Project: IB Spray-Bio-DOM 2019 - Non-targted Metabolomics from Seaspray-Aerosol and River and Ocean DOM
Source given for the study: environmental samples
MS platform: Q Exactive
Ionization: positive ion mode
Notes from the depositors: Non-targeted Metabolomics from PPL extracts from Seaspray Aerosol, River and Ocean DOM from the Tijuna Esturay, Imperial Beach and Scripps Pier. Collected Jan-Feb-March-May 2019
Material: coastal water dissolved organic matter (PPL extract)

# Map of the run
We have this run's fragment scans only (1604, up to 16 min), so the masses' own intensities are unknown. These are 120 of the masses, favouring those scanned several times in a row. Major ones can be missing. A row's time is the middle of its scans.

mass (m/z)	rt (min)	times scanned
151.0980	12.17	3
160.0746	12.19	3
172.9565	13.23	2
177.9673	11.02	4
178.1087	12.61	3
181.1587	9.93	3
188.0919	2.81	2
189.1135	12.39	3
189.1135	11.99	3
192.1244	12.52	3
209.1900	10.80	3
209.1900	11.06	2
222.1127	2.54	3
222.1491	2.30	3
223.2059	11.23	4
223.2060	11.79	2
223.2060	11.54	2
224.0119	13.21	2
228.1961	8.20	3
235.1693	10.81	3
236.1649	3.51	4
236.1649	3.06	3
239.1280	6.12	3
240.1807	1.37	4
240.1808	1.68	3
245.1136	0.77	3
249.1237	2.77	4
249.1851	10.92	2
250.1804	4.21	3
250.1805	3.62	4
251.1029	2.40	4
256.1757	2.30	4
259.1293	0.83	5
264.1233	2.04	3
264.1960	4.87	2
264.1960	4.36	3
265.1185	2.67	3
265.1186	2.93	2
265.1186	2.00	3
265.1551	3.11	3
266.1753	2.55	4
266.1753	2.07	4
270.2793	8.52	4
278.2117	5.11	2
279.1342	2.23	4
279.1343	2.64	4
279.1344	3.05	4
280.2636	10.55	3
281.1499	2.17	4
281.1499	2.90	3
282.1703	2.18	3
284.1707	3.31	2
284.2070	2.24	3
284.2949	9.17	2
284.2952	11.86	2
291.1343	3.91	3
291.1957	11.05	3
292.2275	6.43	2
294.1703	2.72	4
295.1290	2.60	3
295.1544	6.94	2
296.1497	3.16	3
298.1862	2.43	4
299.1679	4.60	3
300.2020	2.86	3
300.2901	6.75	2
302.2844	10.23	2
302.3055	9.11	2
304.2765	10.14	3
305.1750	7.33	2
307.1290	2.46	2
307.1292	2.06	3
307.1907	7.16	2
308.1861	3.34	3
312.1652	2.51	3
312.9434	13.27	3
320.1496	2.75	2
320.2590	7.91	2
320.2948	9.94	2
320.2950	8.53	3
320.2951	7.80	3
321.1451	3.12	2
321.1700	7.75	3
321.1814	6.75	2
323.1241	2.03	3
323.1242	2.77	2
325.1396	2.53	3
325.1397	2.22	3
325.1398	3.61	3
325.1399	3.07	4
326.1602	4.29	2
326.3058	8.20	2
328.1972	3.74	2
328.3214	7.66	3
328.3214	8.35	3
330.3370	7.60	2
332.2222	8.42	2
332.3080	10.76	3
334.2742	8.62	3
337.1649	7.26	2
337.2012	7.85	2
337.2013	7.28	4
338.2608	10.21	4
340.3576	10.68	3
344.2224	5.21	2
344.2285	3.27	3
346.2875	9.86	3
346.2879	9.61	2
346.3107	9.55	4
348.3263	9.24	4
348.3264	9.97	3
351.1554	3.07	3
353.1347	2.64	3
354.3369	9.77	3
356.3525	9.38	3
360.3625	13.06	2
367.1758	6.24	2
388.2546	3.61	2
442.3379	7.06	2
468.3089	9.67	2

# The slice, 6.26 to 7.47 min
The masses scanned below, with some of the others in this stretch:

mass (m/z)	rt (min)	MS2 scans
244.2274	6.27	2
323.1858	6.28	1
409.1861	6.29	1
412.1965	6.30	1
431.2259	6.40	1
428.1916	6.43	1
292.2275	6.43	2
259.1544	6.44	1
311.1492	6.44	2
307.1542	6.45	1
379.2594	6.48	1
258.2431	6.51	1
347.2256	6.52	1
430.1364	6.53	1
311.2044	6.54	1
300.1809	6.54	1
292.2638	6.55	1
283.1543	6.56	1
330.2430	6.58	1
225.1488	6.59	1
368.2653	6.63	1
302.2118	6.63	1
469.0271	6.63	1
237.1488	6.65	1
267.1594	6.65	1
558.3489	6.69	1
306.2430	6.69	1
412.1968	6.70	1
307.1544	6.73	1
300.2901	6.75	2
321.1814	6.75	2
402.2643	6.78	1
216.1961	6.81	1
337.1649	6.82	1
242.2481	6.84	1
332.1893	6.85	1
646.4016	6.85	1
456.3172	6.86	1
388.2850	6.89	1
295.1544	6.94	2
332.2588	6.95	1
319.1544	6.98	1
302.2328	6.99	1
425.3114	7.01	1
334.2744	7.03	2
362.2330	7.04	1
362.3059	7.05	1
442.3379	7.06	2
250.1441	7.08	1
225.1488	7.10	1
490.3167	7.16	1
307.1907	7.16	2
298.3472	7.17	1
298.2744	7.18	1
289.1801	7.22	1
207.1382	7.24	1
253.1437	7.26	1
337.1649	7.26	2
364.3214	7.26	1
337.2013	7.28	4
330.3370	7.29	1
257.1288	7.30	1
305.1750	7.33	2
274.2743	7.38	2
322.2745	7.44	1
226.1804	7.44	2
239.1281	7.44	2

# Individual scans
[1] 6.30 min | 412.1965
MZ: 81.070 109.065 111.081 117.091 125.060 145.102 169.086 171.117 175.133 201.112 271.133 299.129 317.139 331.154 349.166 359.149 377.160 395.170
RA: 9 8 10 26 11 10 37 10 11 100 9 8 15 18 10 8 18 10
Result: Mass differences fit H2O + NH3 to 377.160. Tentative formulas, best first: C20H30NO8+, score 0.86. The first would be C20H26O8 as [M+NH4]+. Assuming C20H30NO8+: assigned ions: 395.170 C20H27O8+, 377.160 C20H25O7+, 359.149 C20H23O6+, 349.166 C19H25O6+, 331.154 C19H23O5+, 317.139 C18H21O5+, 299.129 C18H19O4+, 271.133 C17H19O3+, 201.112 C10H17O4+, 175.133 C9H19O3+, 171.117 C13H15+, 169.086 C9H13O3+, 145.102 C11H13+, 125.060 C7H9O2+, 117.091 C6H13O2+, 111.081 C7H11O+, 109.065 C7H9O+, 81.070 C6H9+.

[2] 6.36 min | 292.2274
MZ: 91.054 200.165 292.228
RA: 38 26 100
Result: Ion C18H30NO2+, likely [M]+ of C18H30NO2; structure open. Estimated probability 0.91.
Ranked candidates for C18H30NO2 [M]+:
  C[N+](C)(CCCCCCCCC(=O)O)Cc1ccccc1 (in silico) (13%)
  something else (87%)
Peaks:
  91.054: C7H7+
  200.165: C11H22NO2+
  292.228: C18H30NO2+ precursor

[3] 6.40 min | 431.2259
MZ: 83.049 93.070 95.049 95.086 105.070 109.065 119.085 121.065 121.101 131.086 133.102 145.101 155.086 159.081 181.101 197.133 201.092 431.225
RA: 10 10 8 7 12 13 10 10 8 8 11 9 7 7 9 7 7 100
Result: Tentative composition C19H36NaO9+. Another ion of the same compound would help confirm this. Estimated probability 0.59.
Peaks:
  83.049: C5H7O+
  93.070: C7H9+
  95.049: C6H7O+
  95.086: C7H11+
  105.070: C8H9+
  109.065: C7H9O+
  119.085: C9H11+
  121.065: C8H9O+
  121.101: C9H13+
  131.086: C10H11+
  133.102: C10H13+
  145.101: C11H13+
  155.086: C12H11+
  159.081: C11H11O+
  181.101: C14H13+
  197.133: C15H17+
  431.225: C19H36NaO9+ precursor

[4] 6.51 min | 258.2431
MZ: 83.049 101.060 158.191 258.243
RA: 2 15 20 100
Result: Ion C15H32NO2+, likely [M]+ of C15H32NO2; structure open. Estimated probability 0.81.
Ranked candidates for C15H32NO2 [M]+:
  CCCCCCCC[N+](C)(C)CCCCC(=O)O (in silico) (20%)
  something else (80%)
Peaks:
  83.049: C5H7O+
  101.060: C5H9O2+
  158.191: C10H24N+
  258.243: C15H32NO2+ precursor

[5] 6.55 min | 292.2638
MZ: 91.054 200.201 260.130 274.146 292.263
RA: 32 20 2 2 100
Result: Ion C19H34NO+, likely [M]+ of C19H34NO; structure open. Estimated probability 0.82.
Ranked candidates:
  C[N+](C)(CCCCCCCCCCO)Cc1ccccc1 as [M]+ (in silico) (16%)
  12-(benzylamino)dodecan-1-ol, OCCCCCCCCCCCCNCc1ccccc1 as [M+H]+ (6%)
  something else (78%)
Peaks:
  91.054: C7H7+
  200.201: C12H26NO+
  292.263: C19H34NO+ precursor

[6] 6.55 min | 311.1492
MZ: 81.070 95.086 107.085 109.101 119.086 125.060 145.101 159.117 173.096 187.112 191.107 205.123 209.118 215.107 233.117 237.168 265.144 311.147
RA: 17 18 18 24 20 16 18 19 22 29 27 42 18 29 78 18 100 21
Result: Ion C16H23O6+, likely [M+H]+ of C16H22O6; structure open. Estimated probability 0.97.
Peaks:
  81.070: C6H9+
  95.086: C7H11+
  107.085: C8H11+
  109.101: C8H13+
  119.086: C9H11+
  125.060: C7H9O2+
  145.101: C11H13+
  159.117: C12H15+
  173.096: C12H13O+
  187.112: C13H15O+
  191.107: C12H15O2+
  205.123: C13H17O2+
  209.118: C12H17O3+
  215.107: C14H15O2+
  233.117: C14H17O3+
  265.144: C15H21O4+
  311.147: C16H23O6+ precursor

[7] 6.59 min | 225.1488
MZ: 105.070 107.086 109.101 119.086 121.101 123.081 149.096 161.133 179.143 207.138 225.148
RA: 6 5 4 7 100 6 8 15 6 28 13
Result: Ion C13H21O3+, likely [M+H]+ of C13H20O3; structure open. Estimated probability 0.94.
Peaks:
  105.070: C8H9+
  107.086: C8H11+
  109.101: C8H13+
  119.086: C9H11+
  121.101: C9H13+
  123.081: C8H11O+
  149.096: C10H13O+
  161.133: C12H17+
  179.143: C12H19O+
  207.138: C13H19O2+
  225.148: C13H21O3+ precursor

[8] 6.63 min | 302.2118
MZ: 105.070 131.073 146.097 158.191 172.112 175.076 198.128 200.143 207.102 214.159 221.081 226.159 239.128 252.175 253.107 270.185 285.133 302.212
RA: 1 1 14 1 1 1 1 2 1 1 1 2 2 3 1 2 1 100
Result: Ion C19H28NO2+, likely [M+H]+ of C19H27NO2; structure open. Estimated probability 0.79.
Peaks:
  105.070: C8H9+
  146.097: C10H12N+
  172.112: C12H14N+
  175.076: C11H11O2+
  198.128: C14H16N+
  200.143: C14H18N+
  214.159: C15H20N+
  226.159: C16H20N+
  252.175: C18H22N+
  270.185: C18H24NO+
  302.212: C19H28NO2+ precursor

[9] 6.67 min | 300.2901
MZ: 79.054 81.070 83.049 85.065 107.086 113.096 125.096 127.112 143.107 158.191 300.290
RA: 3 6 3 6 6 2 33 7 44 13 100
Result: Composition C18H38NO2+; not identified further. Possibly formed in the source. Estimated probability 0.99.
Peaks:
  79.054: C6H7+
  81.070: C6H9+
  83.049: C5H7O+
  85.065: C5H9O+
  107.086: C8H11+
  113.096: C7H13O+
  125.096: C8H13O+
  127.112: C8H15O+
  143.107: C8H15O2+
  158.191: C10H24N+
  300.290: C18H38NO2+ precursor

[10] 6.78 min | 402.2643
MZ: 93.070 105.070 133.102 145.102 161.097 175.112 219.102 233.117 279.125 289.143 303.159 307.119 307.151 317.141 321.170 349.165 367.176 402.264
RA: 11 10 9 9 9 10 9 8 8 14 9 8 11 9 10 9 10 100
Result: Tentative composition C24H36NO4+. Estimated probability 0.66.
Peaks:
  93.070: C7H9+
  105.070: C8H9+
  133.102: C10H13+
  145.102: C11H13+
  161.097: C11H13O+
  175.112: C12H15O+
  219.102: C13H15O3+
  233.117: C14H17O3+
  289.143: C17H21O4+
  303.159: C18H23O4+
  402.264: C24H36NO4+ precursor

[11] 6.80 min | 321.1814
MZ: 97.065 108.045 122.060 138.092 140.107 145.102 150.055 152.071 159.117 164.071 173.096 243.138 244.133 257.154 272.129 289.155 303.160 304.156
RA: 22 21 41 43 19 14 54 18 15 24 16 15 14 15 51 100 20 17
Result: Composition C17H25N2O4+; not identified further. Estimated probability 0.93.
Peaks:
  97.065: C6H9O+
  108.045: C6H6NO+
  122.060: C7H8NO+
  138.092: C8H12NO+
  140.107: C8H14NO+
  145.102: C11H13+
  150.055: C8H8NO2+
  152.071: C8H10NO2+
  159.117: C12H15+
  164.071: C9H10NO2+
  173.096: C12H13O+
  243.138: C16H19O2+
  244.133: C15H18NO2+
  272.129: C16H18NO3+
  289.155: C16H21N2O3+

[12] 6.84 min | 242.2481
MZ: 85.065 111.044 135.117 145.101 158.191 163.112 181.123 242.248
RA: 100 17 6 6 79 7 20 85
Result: Ion C15H32NO+, likely [M+H]+ of C15H31NO; structure open. Estimated probability 0.81.
Peaks:
  85.065: C5H9O+
  158.191: C10H24N+
  242.248: C15H32NO+ precursor

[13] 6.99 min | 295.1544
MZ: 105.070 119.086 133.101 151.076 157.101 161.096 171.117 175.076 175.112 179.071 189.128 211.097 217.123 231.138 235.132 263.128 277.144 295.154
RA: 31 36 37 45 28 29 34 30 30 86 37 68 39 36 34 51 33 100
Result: Ion C16H23O5+, likely [M+H]+ of C16H22O5; structure open. Estimated probability 0.75.
Peaks:
  105.070: C8H9+
  119.086: C9H11+
  133.101: C10H13+
  151.076: C9H11O2+
  157.101: C12H13+
  161.096: C11H13O+
  171.117: C13H15+
  175.076: C11H11O2+
  175.112: C12H15O+
  179.071: C10H11O3+
  189.128: C13H17O+
  211.097: C11H15O4+
  217.123: C14H17O2+
  231.138: C15H19O2+
  235.132: C14H19O3+
  263.128: C15H19O4+
  277.144: C16H21O4+
  295.154: C16H23O5+ precursor

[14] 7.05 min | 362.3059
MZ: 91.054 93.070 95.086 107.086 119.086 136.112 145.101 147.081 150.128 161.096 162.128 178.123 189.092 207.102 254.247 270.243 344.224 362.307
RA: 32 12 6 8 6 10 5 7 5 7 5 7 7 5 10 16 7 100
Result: Tentative composition C23H40NO2+. Estimated probability 0.69.
Peaks:
  91.054: C7H7+
  93.070: C7H9+
  95.086: C7H11+
  107.086: C8H11+
  119.086: C9H11+
  136.112: C9H14N+
  145.101: C11H13+
  147.081: C10H11O+
  150.128: C10H16N+
  161.096: C11H13O+
  162.128: C11H16N+
  178.123: C11H16NO+
  189.092: C12H13O2+
  270.243: C16H32NO2+
  362.307: C23H40NO2+ precursor

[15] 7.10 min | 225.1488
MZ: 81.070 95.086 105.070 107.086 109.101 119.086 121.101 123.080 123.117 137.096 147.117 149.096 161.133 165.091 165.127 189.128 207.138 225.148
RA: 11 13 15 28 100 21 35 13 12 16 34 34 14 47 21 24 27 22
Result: Ion C13H21O3+, likely [M+H]+ of C13H20O3; structure open. Estimated probability 0.90.
Peaks:
  81.070: C6H9+
  95.086: C7H11+
  105.070: C8H9+
  107.086: C8H11+
  109.101: C8H13+
  119.086: C9H11+
  121.101: C9H13+
  123.080: C8H11O+
  123.117: C9H15+
  137.096: C9H13O+
  147.117: C11H15+
  149.096: C10H13O+
  161.133: C12H17+
  165.091: C10H13O2+
  165.127: C11H17O+
  189.128: C13H17O+
  207.138: C13H19O2+
  225.148: C13H21O3+ precursor

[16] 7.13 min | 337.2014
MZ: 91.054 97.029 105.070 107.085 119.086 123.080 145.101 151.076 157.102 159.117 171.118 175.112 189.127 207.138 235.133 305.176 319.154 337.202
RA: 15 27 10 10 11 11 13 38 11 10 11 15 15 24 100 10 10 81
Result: Composition C19H29O5+; not identified further. Estimated probability 1.00.
Peaks:
  91.054: C7H7+
  97.029: C5H5O2+
  105.070: C8H9+
  107.085: C8H11+
  119.086: C9H11+
  123.080: C8H11O+
  145.101: C11H13+
  151.076: C9H11O2+
  157.102: C12H13+
  159.117: C12H15+
  171.118: C13H15+
  175.112: C12H15O+
  189.127: C13H17O+
  207.138: C13H19O2+
  235.133: C14H19O3+
  305.176: C18H25O4+
  337.202: C19H29O5+ precursor

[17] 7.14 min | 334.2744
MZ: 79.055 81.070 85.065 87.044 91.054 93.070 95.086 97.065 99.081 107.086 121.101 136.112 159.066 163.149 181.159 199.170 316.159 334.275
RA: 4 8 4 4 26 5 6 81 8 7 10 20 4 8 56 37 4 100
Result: Composition C21H36NO2+; not identified further. Estimated probability 0.99.
Peaks:
  79.055: C6H7+
  81.070: C6H9+
  85.065: C5H9O+
  87.044: C4H7O2+
  91.054: C7H7+
  93.070: C7H9+
  95.086: C7H11+
  97.065: C6H9O+
  99.081: C6H11O+
  107.086: C8H11+
  121.101: C9H13+
  136.112: C9H14N+
  163.149: C12H19+
  181.159: C12H21O+
  199.170: C12H23O2+
  334.275: C21H36NO2+ precursor

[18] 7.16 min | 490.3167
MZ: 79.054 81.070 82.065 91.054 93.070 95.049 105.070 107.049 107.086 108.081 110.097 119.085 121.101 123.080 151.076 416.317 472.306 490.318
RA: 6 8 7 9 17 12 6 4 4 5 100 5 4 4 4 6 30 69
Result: Composition C28H44NO6+; not identified further. Estimated probability 1.00.
Peaks:
  79.054: C6H7+
  81.070: C6H9+
  82.065: C5H8N+
  91.054: C7H7+
  93.070: C7H9+
  95.049: C6H7O+
  105.070: C8H9+
  107.049: C7H7O+
  107.086: C8H11+
  108.081: C7H10N+
  110.097: C7H12N+
  119.085: C9H11+
  121.101: C9H13+
  123.080: C8H11O+
  151.076: C9H11O2+
  416.317: C26H42NO3+
  472.306: C28H42NO5+
  490.318: C28H44NO6+ precursor

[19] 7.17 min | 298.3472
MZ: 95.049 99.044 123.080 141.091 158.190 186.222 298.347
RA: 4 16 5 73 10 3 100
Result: Tentative composition C20H44N+.

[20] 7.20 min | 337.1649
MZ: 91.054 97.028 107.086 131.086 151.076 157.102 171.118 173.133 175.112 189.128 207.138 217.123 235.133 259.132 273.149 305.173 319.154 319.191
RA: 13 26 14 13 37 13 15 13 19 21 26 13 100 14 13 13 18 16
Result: Composition C18H25O6+; not identified further. Estimated probability 1.00.
Peaks:
  91.054: C7H7+
  97.028: C5H5O2+
  107.086: C8H11+
  131.086: C10H11+
  151.076: C9H11O2+
  157.102: C12H13+
  171.118: C13H15+
  173.133: C13H17+
  175.112: C12H15O+
  189.128: C13H17O+
  207.138: C13H19O2+
  217.123: C14H17O2+
  235.133: C14H19O3+
  259.132: C16H19O3+
  273.149: C17H21O3+
  319.154: C18H23O5+

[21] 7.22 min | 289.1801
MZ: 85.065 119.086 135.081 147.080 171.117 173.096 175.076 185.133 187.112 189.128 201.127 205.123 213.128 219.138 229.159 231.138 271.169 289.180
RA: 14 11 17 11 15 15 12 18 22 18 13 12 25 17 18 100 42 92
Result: Composition C18H25O3+; not identified further. Estimated probability 1.00.
Peaks:
  85.065: C5H9O+
  119.086: C9H11+
  135.081: C9H11O+
  147.080: C10H11O+
  171.117: C13H15+
  173.096: C12H13O+
  175.076: C11H11O2+
  185.133: C14H17+
  187.112: C13H15O+
  189.128: C13H17O+
  201.127: C14H17O+
  205.123: C13H17O2+
  213.128: C15H17O+
  219.138: C14H19O2+
  229.159: C16H21O+
  231.138: C15H19O2+
  271.169: C18H23O2+
  289.180: C18H25O3+ precursor

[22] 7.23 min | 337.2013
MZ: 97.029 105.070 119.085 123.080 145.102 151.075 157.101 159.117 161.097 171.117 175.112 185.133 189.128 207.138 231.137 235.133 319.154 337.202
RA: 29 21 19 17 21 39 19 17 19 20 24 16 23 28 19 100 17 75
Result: Composition C19H29O5+; not identified further. Estimated probability 0.99.
Peaks:
  97.029: C5H5O2+
  105.070: C8H9+
  119.085: C9H11+
  123.080: C8H11O+
  145.102: C11H13+
  151.075: C9H11O2+
  157.101: C12H13+
  159.117: C12H15+
  161.097: C11H13O+
  171.117: C13H15+
  175.112: C12H15O+
  185.133: C14H17+
  189.128: C13H17O+
  207.138: C13H19O2+
  235.133: C14H19O3+
  337.202: C19H29O5+ precursor

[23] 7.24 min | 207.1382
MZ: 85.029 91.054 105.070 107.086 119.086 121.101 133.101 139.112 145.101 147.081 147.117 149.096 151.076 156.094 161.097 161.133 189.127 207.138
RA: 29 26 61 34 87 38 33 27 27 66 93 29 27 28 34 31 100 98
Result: Composition C13H19O2+; not identified further. Estimated probability 1.00.
Peaks:
  85.029: C4H5O2+
  91.054: C7H7+
  105.070: C8H9+
  107.086: C8H11+
  119.086: C9H11+
  121.101: C9H13+
  133.101: C10H13+
  139.112: C9H15O+
  145.101: C11H13+
  147.081: C10H11O+
  147.117: C11H15+
  149.096: C10H13O+
  151.076: C9H11O2+
  156.094: C12H12+•
  161.097: C11H13O+
  161.133: C12H17+
  189.127: C13H17O+
  207.138: C13H19O2+ precursor

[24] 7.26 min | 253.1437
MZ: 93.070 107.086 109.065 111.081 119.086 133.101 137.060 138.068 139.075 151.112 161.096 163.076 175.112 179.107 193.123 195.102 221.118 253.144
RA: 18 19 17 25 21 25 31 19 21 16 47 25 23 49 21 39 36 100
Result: Composition C14H21O4+; not identified further. Estimated probability 1.00.
Peaks:
  93.070: C7H9+
  107.086: C8H11+
  109.065: C7H9O+
  111.081: C7H11O+
  119.086: C9H11+
  133.101: C10H13+
  137.060: C8H9O2+
  138.068: C8H10O2+•
  139.075: C8H11O2+
  151.112: C10H15O+
  161.096: C11H13O+
  163.076: C10H11O2+
  175.112: C12H15O+
  179.107: C11H15O2+
  193.123: C12H17O2+
  195.102: C11H15O3+
  221.118: C13H17O3+
  253.144: C14H21O4+ precursor

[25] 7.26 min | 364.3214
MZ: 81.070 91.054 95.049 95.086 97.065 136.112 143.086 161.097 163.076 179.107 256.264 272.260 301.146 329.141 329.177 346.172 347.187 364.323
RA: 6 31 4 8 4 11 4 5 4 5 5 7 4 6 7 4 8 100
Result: Ion C23H42NO2+, likely [M]+ of C23H42NO2; structure open. Estimated probability 0.73.
Ranked candidates for C23H42NO2 [M]+:
  benzoxonium chloride, CCCCCCCCCCCC[N+](CCO)(CCO)Cc1ccccc1 (21%)
  C[N+](C)(CCCCCCCCCCCCC(O)CO)Cc1ccccc1 (in silico) (12%)
  something else (67%)
Peaks:
  81.070: C6H9+
  91.054: C7H7+
  95.049: C6H7O+
  95.086: C7H11+
  97.065: C6H9O+
  136.112: C9H14N+
  143.086: C11H11+
  161.097: C11H13O+
  163.076: C10H11O2+
  179.107: C11H15O2+
  256.264: C16H34NO+
  364.323: C23H42NO2+ precursor

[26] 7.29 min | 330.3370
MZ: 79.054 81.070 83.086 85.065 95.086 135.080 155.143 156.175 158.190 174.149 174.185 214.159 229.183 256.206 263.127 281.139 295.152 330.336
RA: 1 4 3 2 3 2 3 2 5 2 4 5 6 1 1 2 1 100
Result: Tentative composition C20H44NO2+. Estimated probability 0.82.
Peaks:
  79.054: C6H7+
  81.070: C6H9+
  83.086: C6H11+
  85.065: C5H9O+
  95.086: C7H11+
  155.143: C10H19O+
  156.175: C10H22N+
  158.190: C10H24N+
  174.149: C9H20NO2+
  174.185: C10H24NO+
  330.336: C20H44NO2+ precursor

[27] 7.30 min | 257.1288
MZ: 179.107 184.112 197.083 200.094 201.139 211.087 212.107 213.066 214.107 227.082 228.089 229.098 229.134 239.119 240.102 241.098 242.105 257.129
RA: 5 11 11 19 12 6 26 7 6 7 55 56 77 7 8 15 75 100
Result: Composition C15H17N2O2+; not identified further. Estimated probability 1.00.
Peaks:
  179.107: C11H15O2+
  184.112: C13H14N+
  197.083: C13H11NO+•
  200.094: C12H12N2O+•
  201.139: C13H17N2+
  211.087: C13H11N2O+
  212.107: C14H14NO+
  213.066: C12H9N2O2+
  227.082: C13H11N2O2+
  228.089: C13H12N2O2+•
  229.098: C13H13N2O2+
  229.134: C14H17N2O+
  239.119: C15H15N2O+
  240.102: C15H14NO2+
  241.098: C14H13N2O2+
  242.105: C14H14N2O2+•
  257.129: C15H17N2O2+ precursor

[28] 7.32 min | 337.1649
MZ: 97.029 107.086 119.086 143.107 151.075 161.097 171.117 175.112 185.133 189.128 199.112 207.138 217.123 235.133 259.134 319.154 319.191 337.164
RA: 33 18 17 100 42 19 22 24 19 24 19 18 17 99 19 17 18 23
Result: Composition C18H25O6+; not identified further. Estimated probability 1.00.
Peaks:
  97.029: C5H5O2+
  107.086: C8H11+
  119.086: C9H11+
  143.107: C8H15O2+
  151.075: C9H11O2+
  161.097: C11H13O+
  171.117: C13H15+
  175.112: C12H15O+
  185.133: C14H17+
  189.128: C13H17O+
  199.112: C14H15O+
  207.138: C13H19O2+
  217.123: C14H17O2+
  235.133: C14H19O3+
  259.134: C16H19O3+
  319.154: C18H23O5+
  337.164: C18H25O6+ precursor

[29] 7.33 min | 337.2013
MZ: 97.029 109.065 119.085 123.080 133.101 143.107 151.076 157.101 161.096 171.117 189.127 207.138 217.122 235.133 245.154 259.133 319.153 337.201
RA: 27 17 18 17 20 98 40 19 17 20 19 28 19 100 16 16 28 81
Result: Composition C19H29O5+; not identified further. Estimated probability 1.00.
Peaks:
  97.029: C5H5O2+
  109.065: C7H9O+
  119.085: C9H11+
  123.080: C8H11O+
  133.101: C10H13+
  143.107: C8H15O2+
  151.076: C9H11O2+
  157.101: C12H13+
  161.096: C11H13O+
  171.117: C13H15+
  189.127: C13H17O+
  207.138: C13H19O2+
  217.122: C14H17O2+
  235.133: C14H19O3+
  245.154: C16H21O2+
  259.133: C16H19O3+
  337.201: C19H29O5+ precursor

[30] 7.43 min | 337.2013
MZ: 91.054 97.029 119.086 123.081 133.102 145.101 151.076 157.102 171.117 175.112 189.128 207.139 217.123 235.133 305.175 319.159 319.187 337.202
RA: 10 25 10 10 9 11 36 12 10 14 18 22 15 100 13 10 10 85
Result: Composition C19H29O5+; not identified further. Estimated probability 1.00.
Peaks:
  91.054: C7H7+
  97.029: C5H5O2+
  119.086: C9H11+
  123.081: C8H11O+
  133.102: C10H13+
  145.101: C11H13+
  151.076: C9H11O2+
  157.102: C12H13+
  171.117: C13H15+
  175.112: C12H15O+
  189.128: C13H17O+
  207.139: C13H19O2+
  217.123: C14H17O2+
  235.133: C14H19O3+
  305.175: C18H25O4+
  337.202: C19H29O5+ precursor

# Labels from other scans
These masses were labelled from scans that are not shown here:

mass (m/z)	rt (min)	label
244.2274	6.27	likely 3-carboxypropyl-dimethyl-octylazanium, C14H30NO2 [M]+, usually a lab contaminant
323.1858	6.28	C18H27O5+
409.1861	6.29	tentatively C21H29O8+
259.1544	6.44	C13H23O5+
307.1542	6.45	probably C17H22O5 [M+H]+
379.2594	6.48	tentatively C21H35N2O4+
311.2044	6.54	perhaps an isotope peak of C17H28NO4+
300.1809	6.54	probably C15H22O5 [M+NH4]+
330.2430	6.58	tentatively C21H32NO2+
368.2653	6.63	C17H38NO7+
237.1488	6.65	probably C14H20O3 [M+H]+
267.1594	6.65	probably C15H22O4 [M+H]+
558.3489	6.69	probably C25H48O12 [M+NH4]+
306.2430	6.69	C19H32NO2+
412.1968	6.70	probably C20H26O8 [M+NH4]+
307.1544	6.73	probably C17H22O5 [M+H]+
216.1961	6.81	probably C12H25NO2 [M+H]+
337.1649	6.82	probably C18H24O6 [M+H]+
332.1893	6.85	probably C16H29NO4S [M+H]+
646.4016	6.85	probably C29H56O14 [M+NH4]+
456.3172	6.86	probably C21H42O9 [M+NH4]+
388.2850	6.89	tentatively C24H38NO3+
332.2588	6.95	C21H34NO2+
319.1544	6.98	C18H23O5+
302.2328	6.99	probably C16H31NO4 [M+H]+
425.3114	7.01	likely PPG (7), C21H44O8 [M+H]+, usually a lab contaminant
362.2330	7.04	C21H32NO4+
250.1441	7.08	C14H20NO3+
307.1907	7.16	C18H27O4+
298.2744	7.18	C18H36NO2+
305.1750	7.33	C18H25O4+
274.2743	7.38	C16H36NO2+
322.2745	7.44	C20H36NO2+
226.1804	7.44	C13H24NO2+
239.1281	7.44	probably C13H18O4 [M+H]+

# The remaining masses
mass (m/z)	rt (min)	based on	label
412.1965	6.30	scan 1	unknown
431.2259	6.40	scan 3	tentatively C19H36NaO9+
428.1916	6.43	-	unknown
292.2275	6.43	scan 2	probably C18H30NO2 [M]+
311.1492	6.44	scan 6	probably C16H22O6 [M+H]+
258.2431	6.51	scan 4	probably C15H32NO2 [M]+
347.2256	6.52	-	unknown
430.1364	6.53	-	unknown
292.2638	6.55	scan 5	probably C19H34NO [M]+
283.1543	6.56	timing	probably [M+H]+ of the molecule that gives 300.1809 (C15H22O5)
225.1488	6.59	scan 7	probably C13H20O3 [M+H]+
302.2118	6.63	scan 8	probably C19H27NO2 [M+H]+
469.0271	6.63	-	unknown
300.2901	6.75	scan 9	C18H38NO2+
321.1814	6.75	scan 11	C17H25N2O4+
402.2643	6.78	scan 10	tentatively C24H36NO4+
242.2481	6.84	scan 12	probably C15H31NO [M+H]+
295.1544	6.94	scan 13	probably C16H22O5 [M+H]+
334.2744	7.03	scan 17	C21H36NO2+
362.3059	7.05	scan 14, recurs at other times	tentatively C23H40NO2+ (perhaps background, or a peak's tail)
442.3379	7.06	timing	probably [M+NH4]+ of the molecule that gives 425.3114 (likely PPG (7)), usually a lab contaminant
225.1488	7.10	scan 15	probably C13H20O3 [M+H]+
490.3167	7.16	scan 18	C28H44NO6+
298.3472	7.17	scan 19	tentatively C20H44N+
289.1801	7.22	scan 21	C18H25O3+
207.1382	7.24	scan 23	C13H19O2+
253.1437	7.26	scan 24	C14H21O4+
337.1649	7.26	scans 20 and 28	C18H25O6+
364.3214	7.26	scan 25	probably C23H42NO2 [M]+
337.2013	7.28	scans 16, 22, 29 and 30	C19H29O5+
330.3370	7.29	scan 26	tentatively C20H44NO2+
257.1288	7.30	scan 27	C15H17N2O2+

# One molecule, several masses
- At 6.54 min, 2 masses probably come from one molecule, C15H22O5: 300.1809 [M+NH4]+ and 283.1543 [M+H]+.
- At 7.01 min, 2 masses probably come from one molecule, likely PPG (7) (C21H44O8), usually a lab contaminant: 425.3114 [M+H]+ and 442.3379 [M+NH4]+.